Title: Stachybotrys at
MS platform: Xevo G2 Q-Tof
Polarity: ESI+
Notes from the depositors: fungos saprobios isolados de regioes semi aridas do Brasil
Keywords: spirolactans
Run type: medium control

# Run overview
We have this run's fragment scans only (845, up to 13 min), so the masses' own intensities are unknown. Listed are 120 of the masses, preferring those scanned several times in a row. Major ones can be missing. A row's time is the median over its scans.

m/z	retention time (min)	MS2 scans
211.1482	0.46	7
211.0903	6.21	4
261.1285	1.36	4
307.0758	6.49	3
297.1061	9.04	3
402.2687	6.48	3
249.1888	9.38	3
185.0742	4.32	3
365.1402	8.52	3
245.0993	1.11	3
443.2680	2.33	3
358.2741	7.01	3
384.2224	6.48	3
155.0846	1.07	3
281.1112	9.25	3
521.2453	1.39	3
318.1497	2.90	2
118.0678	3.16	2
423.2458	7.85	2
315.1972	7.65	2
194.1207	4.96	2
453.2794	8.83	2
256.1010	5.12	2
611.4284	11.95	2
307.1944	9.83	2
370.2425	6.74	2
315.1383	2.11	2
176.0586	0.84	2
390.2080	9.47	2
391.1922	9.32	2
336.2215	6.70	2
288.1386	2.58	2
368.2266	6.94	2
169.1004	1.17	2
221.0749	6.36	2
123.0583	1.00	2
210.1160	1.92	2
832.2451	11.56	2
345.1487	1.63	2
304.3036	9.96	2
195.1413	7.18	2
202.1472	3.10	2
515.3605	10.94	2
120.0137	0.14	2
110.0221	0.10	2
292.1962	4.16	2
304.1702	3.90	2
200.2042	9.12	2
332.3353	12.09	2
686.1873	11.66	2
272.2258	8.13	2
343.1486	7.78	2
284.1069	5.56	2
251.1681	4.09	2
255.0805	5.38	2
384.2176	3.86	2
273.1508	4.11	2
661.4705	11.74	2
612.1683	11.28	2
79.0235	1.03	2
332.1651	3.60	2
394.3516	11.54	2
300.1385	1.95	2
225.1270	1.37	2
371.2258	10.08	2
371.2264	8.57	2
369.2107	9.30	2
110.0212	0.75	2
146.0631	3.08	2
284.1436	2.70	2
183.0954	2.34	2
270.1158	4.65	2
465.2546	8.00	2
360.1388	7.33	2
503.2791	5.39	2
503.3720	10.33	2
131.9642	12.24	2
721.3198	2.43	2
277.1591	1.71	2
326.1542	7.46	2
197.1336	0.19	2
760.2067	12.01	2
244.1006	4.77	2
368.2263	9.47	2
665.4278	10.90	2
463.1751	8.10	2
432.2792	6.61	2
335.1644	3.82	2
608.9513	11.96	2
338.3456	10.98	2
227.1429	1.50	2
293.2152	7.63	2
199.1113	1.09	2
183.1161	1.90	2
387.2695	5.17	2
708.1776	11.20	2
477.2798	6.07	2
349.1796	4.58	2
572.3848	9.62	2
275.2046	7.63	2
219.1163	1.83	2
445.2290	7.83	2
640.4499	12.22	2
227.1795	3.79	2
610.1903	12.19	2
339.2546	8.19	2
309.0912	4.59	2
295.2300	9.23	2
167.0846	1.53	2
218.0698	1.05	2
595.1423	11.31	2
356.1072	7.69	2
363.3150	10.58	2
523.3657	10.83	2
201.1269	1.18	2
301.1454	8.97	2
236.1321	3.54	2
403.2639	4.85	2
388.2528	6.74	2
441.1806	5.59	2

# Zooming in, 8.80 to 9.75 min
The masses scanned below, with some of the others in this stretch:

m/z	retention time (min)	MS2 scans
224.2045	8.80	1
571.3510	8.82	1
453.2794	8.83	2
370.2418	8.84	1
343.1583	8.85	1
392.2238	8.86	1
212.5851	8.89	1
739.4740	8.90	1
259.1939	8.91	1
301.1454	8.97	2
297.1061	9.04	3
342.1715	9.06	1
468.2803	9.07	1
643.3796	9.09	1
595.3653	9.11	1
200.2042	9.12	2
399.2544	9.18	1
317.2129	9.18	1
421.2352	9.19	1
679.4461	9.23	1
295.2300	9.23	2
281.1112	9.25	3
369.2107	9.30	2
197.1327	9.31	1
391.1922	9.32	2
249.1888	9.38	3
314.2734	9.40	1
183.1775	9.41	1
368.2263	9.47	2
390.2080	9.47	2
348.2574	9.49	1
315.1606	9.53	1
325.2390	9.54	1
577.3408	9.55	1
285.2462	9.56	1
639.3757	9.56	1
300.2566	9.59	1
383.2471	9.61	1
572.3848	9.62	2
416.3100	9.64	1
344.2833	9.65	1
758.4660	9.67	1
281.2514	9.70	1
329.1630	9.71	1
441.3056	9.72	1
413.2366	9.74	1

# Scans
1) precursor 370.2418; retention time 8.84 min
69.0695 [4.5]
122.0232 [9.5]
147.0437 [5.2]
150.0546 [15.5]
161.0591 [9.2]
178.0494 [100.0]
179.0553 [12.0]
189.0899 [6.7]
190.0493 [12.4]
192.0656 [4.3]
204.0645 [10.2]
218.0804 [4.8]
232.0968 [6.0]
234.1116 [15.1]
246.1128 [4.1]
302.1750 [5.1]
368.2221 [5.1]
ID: [M+H]+ of C23H31NO3; a weak lead is Chartarutine B, CC(C)=CCCC(C)=CCCC(C)=CCc1c(O)cc2c(c1O)CNC2=O or something close to it.
Peak assignments:
- 69.0695 = C5H9+
- 122.0232 = C6H4NO2+
- 147.0437 = C9H7O2+
- 150.0546 = C8H8NO2+
- 161.0591 = C10H9O2+
- 178.0494 = C9H8NO3+ (C14H24 lost)
- 189.0899 = C12H13O2+ (C11H19NO lost)
- 190.0493 = C10H8NO3+ (C13H24 lost)
- 192.0656 = C10H10NO3+ (C13H22 lost)
- 204.0645 = C11H10NO3+ (C12H22 lost)
- 218.0804 = C12H12NO3+ (C11H20 lost)
- 232.0968 = C13H14NO3+ (C10H18 lost)
- 234.1116 = C13H16NO3+ (C10H16 lost)
- 246.1128 = C14H16NO3+ (C9H16 lost)
- 302.1750 = C18H24NO3+ (C5H8 lost)
Possible structures for C23H31NO3 [M+H]+ (probability):
- Chartarutine B, CC(C)=CCCC(C)=CCCC(C)=CCc1c(O)cc2c(c1O)CNC2=O 0.24
- none of these 0.76

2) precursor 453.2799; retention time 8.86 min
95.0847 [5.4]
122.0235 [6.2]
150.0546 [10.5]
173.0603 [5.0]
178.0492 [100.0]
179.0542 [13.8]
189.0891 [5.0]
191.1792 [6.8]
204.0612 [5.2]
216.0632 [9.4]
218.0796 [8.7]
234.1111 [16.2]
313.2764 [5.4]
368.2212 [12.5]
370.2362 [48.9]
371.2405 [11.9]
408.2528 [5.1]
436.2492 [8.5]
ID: Ion formula probably C27H37N2O4+.
Peak assignments:
- 95.0847 = C7H11+
- 122.0235 = C6H4NO2+
- 150.0546 = C8H8NO2+
- 173.0603 = C11H9O2+
- 178.0492 = C9H8NO3+
- 191.1792 = C14H23+
- 218.0796 = C12H12NO3+
- 234.1111 = C13H16NO3+
- 368.2212 = C23H30NO3+ (C4H7NO lost)
- 370.2362 = C23H32NO3+ (C4H5NO lost)
- 408.2528 = C26H34NO3+ (CH3NO lost)
- 436.2492 = C27H34NO4+ (NH3 lost)

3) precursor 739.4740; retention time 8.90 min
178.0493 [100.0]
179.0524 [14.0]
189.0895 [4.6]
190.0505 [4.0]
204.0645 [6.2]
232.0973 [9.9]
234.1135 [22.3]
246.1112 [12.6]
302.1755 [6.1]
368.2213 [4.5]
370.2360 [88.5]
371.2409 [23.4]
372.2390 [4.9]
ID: Comes out with scan 1, and together they fit one molecule, C23H31NO3, as [M+H]+ there and [2M+H]+ here. So this ion is probably C46H63N2O6+.
Peak assignments:
- 178.0493 = C9H8NO3+
- 189.0895 = C12H13O2+
- 190.0505 = C10H8NO3+
- 204.0645 = C11H10NO3+
- 232.0973 = C13H14NO3+
- 234.1135 = C13H16NO3+
- 246.1112 = C14H16NO3+
- 302.1755 = C18H24NO3+
- 368.2213 = C23H30NO3+
- 370.2360 = C23H32NO3+

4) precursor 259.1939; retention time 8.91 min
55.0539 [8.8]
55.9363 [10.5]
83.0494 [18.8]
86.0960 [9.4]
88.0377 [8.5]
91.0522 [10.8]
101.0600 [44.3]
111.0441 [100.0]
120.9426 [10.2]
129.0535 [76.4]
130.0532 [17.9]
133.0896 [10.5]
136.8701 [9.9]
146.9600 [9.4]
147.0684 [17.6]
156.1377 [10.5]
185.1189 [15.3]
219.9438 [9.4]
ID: [M+H]+ of C14H26O4; best candidate, uncertain: dibutyladipate, CCCCOC(=O)CCCCC(=O)OCCCC.
Peak assignments:
- 55.0539 = C4H7+
- 83.0494 = C5H7O+ (C9H20O3 lost)
- 101.0600 = C5H9O2+ (C9H18O2 lost)
- 111.0441 = C6H7O2+
- 129.0535 = C6H9O3+ (C8H18O lost)
Possible structures for C14H26O4 [M+H]+ (probability):
- dibutyladipate, CCCCOC(=O)CCCCC(=O)OCCCC 0.58
- Diisobutyl adipate, CC(C)COC(=O)CCCCC(=O)OCC(C)C 0.09
- 1-O-butyl 6-O-(2-methylpropyl) hexanedioate, CCCCOC(=O)CCCCC(=O)OCC(C)C 0.06
- none of these 0.27

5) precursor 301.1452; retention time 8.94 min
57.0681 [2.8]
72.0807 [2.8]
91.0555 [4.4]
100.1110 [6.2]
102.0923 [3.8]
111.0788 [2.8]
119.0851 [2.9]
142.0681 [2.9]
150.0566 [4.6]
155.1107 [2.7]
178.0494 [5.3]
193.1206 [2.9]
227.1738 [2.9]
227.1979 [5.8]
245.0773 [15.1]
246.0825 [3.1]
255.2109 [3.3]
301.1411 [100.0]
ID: Ion formula C16H22NaO4+; adduct and structure open. A better scan would help confirm this.

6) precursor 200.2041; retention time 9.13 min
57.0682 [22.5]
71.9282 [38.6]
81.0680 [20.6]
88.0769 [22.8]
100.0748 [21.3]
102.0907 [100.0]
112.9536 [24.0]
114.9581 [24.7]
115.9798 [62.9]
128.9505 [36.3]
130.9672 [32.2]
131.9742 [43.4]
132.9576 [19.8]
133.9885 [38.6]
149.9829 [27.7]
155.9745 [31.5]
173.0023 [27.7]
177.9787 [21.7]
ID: Ion formula probably C12H26NO+. A better scan would help confirm this.

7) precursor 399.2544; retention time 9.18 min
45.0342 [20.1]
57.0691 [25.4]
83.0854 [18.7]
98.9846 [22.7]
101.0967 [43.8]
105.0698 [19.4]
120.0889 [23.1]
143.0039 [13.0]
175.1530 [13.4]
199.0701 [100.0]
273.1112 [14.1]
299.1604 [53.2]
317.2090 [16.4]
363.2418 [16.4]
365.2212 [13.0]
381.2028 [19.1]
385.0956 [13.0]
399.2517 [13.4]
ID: Ion formula C18H40O7P+; adduct and structure open. Much of the strong signal is not assigned to this ion.

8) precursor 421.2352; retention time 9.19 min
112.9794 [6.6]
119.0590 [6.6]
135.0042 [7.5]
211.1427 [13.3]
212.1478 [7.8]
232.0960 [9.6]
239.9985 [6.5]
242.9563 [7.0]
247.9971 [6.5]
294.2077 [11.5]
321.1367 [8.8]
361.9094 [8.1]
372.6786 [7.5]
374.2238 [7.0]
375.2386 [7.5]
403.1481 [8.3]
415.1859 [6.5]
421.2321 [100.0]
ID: Ion formula probably C18H39NaO7P+. A better scan would help confirm this.

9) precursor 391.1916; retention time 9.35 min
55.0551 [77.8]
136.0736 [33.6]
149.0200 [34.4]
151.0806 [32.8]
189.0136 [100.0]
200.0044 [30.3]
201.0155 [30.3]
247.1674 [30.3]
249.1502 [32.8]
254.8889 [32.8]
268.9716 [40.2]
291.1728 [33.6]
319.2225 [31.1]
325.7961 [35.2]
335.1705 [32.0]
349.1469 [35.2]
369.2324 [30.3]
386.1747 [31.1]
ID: Ion formula C23H28NaO4+; adduct and structure open. This ion alone may not settle the call.

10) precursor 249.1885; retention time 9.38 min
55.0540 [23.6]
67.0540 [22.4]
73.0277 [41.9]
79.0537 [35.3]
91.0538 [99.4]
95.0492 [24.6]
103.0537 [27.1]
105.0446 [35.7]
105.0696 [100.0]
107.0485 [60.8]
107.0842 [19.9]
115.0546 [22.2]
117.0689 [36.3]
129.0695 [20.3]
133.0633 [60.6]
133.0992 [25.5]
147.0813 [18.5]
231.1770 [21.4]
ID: A weak lead: FA 14:4 ethyl ester, C16H24O2, [M+H]+.
Peak assignments:
- 55.0540 = C4H7+ (C12H18O2 lost)
- 67.0540 = C5H7+ (C11H18O2 lost)
- 73.0277 = C3H5O2+ (C13H20 lost)
- 79.0537 = C6H7+ (C10H18O2 lost)
- 91.0538 = C7H7+ (C9H18O2 lost)
- 95.0492 = C6H7O+ (C10H18O lost)
- 103.0537 = C8H7+ (C8H18O2 lost)
- 105.0696 = C8H9+ (C8H16O2 lost)
- 107.0485 = C7H7O+ (C9H18O lost)
- 107.0842 = C8H11+ (C8H14O2 lost)
- 115.0546 = C9H7+
- 117.0689 = C9H9+ (C7H16O2 lost)
- 129.0695 = C10H9+

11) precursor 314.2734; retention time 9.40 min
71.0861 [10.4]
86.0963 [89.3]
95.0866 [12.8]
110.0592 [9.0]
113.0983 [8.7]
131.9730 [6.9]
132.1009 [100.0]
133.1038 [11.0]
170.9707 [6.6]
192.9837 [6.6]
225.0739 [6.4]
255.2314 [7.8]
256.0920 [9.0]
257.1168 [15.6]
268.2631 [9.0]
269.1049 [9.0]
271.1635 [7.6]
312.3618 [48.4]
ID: Likely formula C18H35NO3 ([M+H]+, ion C18H36NO3+). Class: Carboxylic acids and derivatives.
Peak assignments:
- 71.0861 = C5H11+
- 86.0963 = C5H12N+
- 110.0592 = C6H8NO+
- 132.1009 = C6H14NO2+ (C12H22O lost)
- 255.2314 = C16H31O2+ (C2H5NO lost)
- 268.2631 = C17H34NO+ (CH2O2 lost)

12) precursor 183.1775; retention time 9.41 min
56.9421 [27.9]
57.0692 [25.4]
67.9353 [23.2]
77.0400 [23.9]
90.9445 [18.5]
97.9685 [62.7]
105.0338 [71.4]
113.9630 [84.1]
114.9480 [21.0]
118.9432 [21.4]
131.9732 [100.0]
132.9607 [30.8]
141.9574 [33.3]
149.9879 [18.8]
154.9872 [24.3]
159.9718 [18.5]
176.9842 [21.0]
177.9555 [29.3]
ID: No formula scored well. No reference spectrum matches.

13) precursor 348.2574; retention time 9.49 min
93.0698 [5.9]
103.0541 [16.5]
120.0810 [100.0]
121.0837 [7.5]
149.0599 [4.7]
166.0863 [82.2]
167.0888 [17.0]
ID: Ion formula C21H34NO3+; adduct and structure open.
Peak assignments:
- 93.0698 = C7H9+
- 103.0541 = C8H7+
- 120.0810 = C8H10N+
- 149.0599 = C9H9O2+ (C12H25NO lost)
- 166.0863 = C9H12NO2+ (C12H22O lost)

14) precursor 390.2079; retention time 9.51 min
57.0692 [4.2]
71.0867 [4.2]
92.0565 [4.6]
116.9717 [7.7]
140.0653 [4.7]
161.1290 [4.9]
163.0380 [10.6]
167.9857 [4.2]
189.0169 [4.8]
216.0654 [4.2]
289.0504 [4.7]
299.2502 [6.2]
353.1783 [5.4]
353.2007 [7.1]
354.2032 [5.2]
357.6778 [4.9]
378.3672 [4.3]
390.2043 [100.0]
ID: Ion formula probably C23H29NNaO3+. This ion alone may not settle the call.

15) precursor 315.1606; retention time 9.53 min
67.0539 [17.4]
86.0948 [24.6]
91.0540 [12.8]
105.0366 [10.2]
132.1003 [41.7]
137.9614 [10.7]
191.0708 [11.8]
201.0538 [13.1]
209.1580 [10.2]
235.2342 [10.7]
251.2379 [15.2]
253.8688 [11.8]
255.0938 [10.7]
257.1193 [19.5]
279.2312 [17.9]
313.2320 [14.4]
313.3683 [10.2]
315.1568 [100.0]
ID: Small ions: 91.0540 C7H7+, 67.0539 C5H7+. Possible markers: 91.0540 (benzyl or tropylium). No formula scored well. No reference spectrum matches.

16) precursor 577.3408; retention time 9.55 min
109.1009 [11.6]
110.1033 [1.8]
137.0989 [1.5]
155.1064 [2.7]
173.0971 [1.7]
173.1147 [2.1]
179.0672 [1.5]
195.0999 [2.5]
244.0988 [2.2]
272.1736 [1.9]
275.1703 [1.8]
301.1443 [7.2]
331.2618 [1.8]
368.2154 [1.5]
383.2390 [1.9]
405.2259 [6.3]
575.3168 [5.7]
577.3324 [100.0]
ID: Ion formula probably C30H50NaO9+.
Peak assignments:
- 109.1009 = C8H13+
- 155.1064 = C9H15O2+
- 179.0672 = C8H12NaO3+
- 272.1736 = C16H25NaO2+•
- 301.1443 = C18H21O4+
- 383.2390 = C19H36NaO6+ (C11H14O3 lost)
- 577.3324 = precursor

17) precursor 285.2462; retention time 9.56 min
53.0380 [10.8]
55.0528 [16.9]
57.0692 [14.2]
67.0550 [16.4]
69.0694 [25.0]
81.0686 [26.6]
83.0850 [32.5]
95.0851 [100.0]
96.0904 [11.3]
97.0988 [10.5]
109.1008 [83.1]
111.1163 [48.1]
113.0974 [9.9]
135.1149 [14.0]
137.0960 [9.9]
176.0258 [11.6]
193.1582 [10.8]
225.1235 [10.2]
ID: Ion formula probably C17H33O3+.
Peak assignments:
- 53.0380 = C4H5+
- 57.0692 = C4H9+
- 67.0550 = C5H7+
- 69.0694 = C5H9+
- 81.0686 = C6H9+
- 83.0850 = C6H11+
- 95.0851 = C7H11+ (C10H22O3 lost)
- 109.1008 = C8H13+ (C9H20O3 lost)
- 111.1163 = C8H15+ (C9H18O3 lost)
- 137.0960 = C9H13O+

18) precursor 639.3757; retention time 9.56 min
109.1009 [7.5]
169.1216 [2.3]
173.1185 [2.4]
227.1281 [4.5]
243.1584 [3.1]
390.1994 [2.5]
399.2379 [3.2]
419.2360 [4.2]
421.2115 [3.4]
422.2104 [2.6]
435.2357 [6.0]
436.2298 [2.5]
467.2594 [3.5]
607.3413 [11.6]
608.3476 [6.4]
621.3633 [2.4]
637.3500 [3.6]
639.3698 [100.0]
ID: Mass differences fit CH4O to 607.3413. Small ions: 109.1009 C8H13+. No formula scored well. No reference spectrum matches.

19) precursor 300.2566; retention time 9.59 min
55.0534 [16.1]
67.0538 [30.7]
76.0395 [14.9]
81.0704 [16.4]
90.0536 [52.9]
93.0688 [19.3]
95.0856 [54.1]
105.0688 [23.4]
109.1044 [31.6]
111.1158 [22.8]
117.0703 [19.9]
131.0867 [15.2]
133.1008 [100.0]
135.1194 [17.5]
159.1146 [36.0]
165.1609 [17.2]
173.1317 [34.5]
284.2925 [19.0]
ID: Ion formula C17H34NO3+; adduct and structure open.
Peak assignments:
- 55.0534 = C4H7+
- 67.0538 = C5H7+
- 76.0395 = C2H6NO2+
- 81.0704 = C6H9+
- 93.0688 = C7H9+
- 95.0856 = C7H11+
- 105.0688 = C8H9+
- 111.1158 = C8H15+ (C9H19NO3 lost)
- 117.0703 = C9H9+
- 133.1008 = C10H13+

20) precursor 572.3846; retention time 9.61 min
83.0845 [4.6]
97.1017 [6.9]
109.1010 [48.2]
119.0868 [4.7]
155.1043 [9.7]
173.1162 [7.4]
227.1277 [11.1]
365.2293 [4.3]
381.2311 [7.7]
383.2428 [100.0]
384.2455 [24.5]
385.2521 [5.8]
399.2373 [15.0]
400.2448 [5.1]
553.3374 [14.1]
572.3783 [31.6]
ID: Ion formula probably C30H54NO9+.
Peak assignments:
- 83.0845 = C6H11+
- 97.1017 = C7H13+
- 109.1010 = C8H13+
- 173.1162 = C9H17O3+
- 227.1277 = C12H19O4+
- 365.2293 = C21H33O5+
- 383.2428 = C21H35O6+ (C9H19NO3 lost)
- 399.2373 = C21H35O7+ (C9H19NO2 lost)
- 572.3783 = precursor

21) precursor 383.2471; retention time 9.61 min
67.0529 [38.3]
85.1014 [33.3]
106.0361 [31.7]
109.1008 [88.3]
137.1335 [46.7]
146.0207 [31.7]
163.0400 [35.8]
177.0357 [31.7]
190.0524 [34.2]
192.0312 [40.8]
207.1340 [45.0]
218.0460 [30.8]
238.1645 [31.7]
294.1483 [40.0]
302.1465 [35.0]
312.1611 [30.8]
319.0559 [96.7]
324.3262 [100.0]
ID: Ion formula probably C21H35O6+. Possibly formed in the source.

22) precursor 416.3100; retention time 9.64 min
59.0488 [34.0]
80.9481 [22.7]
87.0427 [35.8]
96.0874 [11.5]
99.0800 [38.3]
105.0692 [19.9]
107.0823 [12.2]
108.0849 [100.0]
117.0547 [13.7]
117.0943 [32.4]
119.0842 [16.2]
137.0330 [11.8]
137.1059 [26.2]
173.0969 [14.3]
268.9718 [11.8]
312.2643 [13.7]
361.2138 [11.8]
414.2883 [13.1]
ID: Small ions: 117.0547 C5H9O3+, 105.0692 C8H9+, 59.0488 C3H7O+. No formula scored well. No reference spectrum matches.

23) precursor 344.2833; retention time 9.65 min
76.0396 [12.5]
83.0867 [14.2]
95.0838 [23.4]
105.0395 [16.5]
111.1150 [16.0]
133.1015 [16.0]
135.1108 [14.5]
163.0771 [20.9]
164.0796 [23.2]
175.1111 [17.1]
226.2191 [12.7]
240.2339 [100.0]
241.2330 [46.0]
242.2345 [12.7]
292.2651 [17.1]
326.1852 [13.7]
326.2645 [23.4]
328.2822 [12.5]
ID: Ion formula C19H38NO4+; adduct and structure open. A better scan would help confirm this.

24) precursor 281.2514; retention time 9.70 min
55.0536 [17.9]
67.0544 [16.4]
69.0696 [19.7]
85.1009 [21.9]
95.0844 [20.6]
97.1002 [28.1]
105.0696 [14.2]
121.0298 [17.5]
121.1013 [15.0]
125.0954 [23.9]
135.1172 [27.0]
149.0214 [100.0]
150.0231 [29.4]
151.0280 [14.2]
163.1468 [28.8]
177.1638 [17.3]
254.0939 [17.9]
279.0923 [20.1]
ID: Ion formula probably C18H33O2+.
Peak assignments:
- 55.0536 = C4H7+
- 67.0544 = C5H7+
- 69.0696 = C5H9+
- 85.1009 = C6H13+ (C12H20O2 lost)
- 95.0844 = C7H11+ (C11H22O2 lost)
- 97.1002 = C7H13+ (C11H20O2 lost)
- 105.0696 = C8H9+
- 121.1013 = C9H13+ (C9H20O2 lost)
- 125.0954 = C8H13O+ (C10H20O lost)
- 135.1172 = C10H15+ (C8H18O2 lost)
- 163.1468 = C12H19+ (C6H14O2 lost)
- 177.1638 = C13H21+ (C5H12O2 lost)

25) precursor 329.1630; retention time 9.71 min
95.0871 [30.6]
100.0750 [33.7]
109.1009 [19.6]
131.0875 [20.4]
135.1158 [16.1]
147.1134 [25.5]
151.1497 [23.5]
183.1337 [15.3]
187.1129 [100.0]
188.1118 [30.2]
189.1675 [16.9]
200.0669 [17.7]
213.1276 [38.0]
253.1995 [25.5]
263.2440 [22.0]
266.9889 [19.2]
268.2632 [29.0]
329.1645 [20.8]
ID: Small ions: 135.1158 C10H15+, 109.1009 C8H13+. No formula scored well. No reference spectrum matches.

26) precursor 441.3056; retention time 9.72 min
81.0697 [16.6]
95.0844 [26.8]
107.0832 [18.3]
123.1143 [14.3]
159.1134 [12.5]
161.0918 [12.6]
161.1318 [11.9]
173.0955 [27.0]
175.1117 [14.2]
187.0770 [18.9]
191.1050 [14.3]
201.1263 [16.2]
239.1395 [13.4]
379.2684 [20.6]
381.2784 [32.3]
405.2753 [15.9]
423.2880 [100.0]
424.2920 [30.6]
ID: Ion formula C28H41O4+; adduct and structure open.
Peak assignments:
- 81.0697 = C6H9+
- 95.0844 = C7H11+
- 161.1318 = C12H17+
- 173.0955 = C12H13O+
- 175.1117 = C12H15O+
- 191.1050 = C12H15O2+
- 201.1263 = C14H17O+
- 381.2784 = C26H37O2+ (C2H4O2 lost)
- 405.2753 = C28H37O2+ (2 H2O lost)
- 423.2880 = C28H39O3+ (H2O lost)

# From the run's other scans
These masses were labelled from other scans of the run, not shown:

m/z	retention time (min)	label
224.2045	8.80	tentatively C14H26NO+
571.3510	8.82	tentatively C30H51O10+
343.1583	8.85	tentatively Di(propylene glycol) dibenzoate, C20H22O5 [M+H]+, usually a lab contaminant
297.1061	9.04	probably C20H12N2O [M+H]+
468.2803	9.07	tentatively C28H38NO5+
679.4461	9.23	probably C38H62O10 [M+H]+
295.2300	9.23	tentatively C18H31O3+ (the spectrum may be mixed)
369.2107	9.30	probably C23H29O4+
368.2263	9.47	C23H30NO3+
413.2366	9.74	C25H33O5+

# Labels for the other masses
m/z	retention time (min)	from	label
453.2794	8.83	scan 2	tentatively C27H37N2O4+
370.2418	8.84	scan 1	tentatively Chartarutine B or an isomer, C23H31NO3 [M+H]+
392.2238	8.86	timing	probably [M+Na]+ of the molecule that gives 370.2418 (tentatively Chartarutine B or an isomer)
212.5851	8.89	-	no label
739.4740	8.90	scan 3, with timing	probably [2M+H]+ of the molecule that gives 370.2418 (tentatively Chartarutine B or an isomer)
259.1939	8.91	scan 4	tentatively dibutyladipate, C14H26O4 [M+H]+, usually a lab contaminant
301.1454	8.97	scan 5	probably C16H22NaO4+
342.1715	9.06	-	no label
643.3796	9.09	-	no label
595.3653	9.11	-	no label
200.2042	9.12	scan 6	tentatively C12H26NO+
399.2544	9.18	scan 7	probably C18H40O7P+ (the spectrum may be mixed)
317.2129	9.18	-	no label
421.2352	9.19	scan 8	tentatively C18H39NaO7P+
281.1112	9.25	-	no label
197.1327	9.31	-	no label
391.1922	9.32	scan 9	probably C23H28NaO4+
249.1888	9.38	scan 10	tentatively FA 14:4 ethyl ester, C16H24O2 [M+H]+
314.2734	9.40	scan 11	probably C18H35NO3 [M+H]+
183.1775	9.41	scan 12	no label
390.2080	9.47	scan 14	tentatively C23H29NNaO3+
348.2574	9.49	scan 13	C21H34NO3+
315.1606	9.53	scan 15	no label
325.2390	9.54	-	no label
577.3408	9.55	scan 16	tentatively C30H50NaO9+
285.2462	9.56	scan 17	tentatively C17H33O3+
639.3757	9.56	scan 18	no label
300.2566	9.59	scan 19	C17H34NO3+
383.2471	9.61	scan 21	tentatively C21H35O6+
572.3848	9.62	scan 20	tentatively C30H54NO9+
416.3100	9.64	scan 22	no label
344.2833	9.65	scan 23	probably C19H38NO4+
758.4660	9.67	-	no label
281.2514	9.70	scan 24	tentatively C18H33O2+
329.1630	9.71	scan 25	no label
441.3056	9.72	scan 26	C28H41O4+

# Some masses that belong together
- At 8.84 min, 3 masses probably come from one molecule, tentatively Chartarutine B or an isomer (C23H31NO3): 370.2418 [M+H]+, 392.2238 [M+Na]+ and 739.4740 [2M+H]+.